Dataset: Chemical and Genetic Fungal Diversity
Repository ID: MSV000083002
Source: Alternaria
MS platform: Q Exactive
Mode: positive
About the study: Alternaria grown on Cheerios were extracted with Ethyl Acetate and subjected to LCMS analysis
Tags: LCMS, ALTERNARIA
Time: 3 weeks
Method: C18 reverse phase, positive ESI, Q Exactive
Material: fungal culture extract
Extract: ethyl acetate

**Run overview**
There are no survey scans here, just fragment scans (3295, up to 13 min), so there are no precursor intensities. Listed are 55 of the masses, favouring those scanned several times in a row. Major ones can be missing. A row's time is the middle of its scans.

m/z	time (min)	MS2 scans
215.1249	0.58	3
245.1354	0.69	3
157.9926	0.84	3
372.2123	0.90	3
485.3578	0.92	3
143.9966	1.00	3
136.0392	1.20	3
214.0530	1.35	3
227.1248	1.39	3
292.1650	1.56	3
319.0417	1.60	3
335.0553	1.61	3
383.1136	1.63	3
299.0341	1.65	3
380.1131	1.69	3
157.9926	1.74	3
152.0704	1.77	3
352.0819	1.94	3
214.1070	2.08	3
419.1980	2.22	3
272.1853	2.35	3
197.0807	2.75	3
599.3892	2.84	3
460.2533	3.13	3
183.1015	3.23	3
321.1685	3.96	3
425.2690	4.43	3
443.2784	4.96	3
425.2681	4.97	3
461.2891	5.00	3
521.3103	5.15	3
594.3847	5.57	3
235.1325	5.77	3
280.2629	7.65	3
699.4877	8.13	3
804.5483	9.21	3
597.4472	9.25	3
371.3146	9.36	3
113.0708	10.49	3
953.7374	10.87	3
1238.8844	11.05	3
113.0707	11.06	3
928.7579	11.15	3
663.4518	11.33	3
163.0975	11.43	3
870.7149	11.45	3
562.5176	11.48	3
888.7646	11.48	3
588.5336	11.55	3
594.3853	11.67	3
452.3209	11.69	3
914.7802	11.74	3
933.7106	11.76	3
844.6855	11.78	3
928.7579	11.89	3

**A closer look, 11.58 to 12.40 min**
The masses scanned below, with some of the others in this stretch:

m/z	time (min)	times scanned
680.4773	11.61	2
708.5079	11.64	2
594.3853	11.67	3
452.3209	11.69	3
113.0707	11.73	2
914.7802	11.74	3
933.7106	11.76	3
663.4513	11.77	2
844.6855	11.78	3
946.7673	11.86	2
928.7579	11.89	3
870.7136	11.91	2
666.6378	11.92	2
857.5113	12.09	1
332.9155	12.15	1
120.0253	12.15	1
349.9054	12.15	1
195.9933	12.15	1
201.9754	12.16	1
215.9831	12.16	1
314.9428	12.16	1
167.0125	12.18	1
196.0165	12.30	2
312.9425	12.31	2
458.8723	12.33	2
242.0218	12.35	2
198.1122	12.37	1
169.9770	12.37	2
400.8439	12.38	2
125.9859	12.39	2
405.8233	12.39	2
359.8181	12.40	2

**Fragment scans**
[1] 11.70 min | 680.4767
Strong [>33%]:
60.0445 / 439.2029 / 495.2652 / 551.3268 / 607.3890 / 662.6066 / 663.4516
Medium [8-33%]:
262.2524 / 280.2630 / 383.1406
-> The ion is C42H67NO4P+. (p = 0.94)

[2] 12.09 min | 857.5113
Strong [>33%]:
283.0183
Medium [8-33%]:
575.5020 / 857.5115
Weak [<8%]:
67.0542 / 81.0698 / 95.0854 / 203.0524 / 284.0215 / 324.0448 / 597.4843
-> Likely formula C43H79O13P ([M+Na]+, ion C43H79NaO13P+). (p = 0.97)

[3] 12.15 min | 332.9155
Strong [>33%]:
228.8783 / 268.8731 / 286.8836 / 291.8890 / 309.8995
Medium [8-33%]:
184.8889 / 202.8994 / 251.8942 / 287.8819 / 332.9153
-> Reads as inorganic or metal-containing ion. (p = 0.80)

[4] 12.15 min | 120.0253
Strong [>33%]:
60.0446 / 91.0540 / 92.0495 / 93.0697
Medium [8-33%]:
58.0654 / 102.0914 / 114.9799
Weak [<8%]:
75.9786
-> No confident formula. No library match.

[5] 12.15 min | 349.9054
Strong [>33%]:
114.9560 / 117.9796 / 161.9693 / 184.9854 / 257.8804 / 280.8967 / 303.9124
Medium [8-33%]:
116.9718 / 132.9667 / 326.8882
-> Reads as inorganic or metal-containing ion. (p = 0.80)

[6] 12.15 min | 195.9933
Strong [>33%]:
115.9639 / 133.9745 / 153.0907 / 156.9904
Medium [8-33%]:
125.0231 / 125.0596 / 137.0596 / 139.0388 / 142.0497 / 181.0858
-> Reads as inorganic or metal-containing ion. A better scan would help confirm this. (p = 0.78)

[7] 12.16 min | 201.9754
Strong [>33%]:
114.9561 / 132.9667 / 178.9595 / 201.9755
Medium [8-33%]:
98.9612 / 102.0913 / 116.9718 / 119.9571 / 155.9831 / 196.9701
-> Reads as inorganic or metal-containing ion. (p = 0.80)

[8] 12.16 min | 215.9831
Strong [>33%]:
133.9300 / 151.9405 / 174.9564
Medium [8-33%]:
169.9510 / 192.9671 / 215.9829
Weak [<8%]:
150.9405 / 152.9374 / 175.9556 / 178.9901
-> Reads as inorganic or metal-containing ion. (p = 0.80)

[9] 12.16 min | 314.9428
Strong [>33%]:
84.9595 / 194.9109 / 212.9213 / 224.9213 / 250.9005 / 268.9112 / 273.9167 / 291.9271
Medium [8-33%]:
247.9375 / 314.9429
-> Reads as inorganic or metal-containing ion. (p = 0.80)

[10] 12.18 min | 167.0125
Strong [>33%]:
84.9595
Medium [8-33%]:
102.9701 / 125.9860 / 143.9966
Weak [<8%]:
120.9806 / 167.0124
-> Reads as inorganic or metal-containing ion. (p = 0.80)

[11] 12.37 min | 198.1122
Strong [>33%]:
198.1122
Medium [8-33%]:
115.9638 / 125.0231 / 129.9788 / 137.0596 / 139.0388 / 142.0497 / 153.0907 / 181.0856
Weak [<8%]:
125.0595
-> The ion is C10H16NO3+. (p = 0.99)

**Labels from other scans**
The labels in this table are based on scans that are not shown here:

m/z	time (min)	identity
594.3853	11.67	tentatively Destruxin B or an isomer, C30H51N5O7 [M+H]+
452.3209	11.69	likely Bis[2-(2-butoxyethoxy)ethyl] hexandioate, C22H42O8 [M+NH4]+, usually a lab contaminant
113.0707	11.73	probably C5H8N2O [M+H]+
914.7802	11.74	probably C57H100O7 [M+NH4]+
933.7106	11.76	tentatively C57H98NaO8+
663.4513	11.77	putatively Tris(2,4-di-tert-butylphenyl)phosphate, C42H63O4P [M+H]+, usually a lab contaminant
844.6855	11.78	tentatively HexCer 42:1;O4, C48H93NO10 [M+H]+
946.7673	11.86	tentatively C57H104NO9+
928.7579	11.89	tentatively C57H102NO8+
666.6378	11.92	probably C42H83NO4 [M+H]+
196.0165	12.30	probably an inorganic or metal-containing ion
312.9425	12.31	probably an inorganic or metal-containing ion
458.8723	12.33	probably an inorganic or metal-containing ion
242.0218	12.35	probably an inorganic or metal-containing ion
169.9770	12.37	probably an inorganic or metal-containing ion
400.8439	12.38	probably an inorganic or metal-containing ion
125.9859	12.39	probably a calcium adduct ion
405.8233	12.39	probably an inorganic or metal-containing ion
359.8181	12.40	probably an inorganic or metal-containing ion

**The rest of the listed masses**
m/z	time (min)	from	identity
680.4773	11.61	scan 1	C42H67NO4P+
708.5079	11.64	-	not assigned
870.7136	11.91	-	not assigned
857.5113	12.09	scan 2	probably C43H79O13P [M+Na]+
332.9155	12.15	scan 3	probably an inorganic or metal-containing ion
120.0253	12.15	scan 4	not assigned
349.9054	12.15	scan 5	probably an inorganic or metal-containing ion
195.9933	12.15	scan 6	probably an inorganic or metal-containing ion
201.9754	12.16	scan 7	probably an inorganic or metal-containing ion
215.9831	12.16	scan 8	probably an inorganic or metal-containing ion
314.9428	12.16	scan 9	probably an inorganic or metal-containing ion
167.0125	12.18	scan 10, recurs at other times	probably an inorganic or metal-containing ion (perhaps background, or a peak's tail)
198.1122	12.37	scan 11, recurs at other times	C10H16NO3+ (perhaps background, or a peak's tail)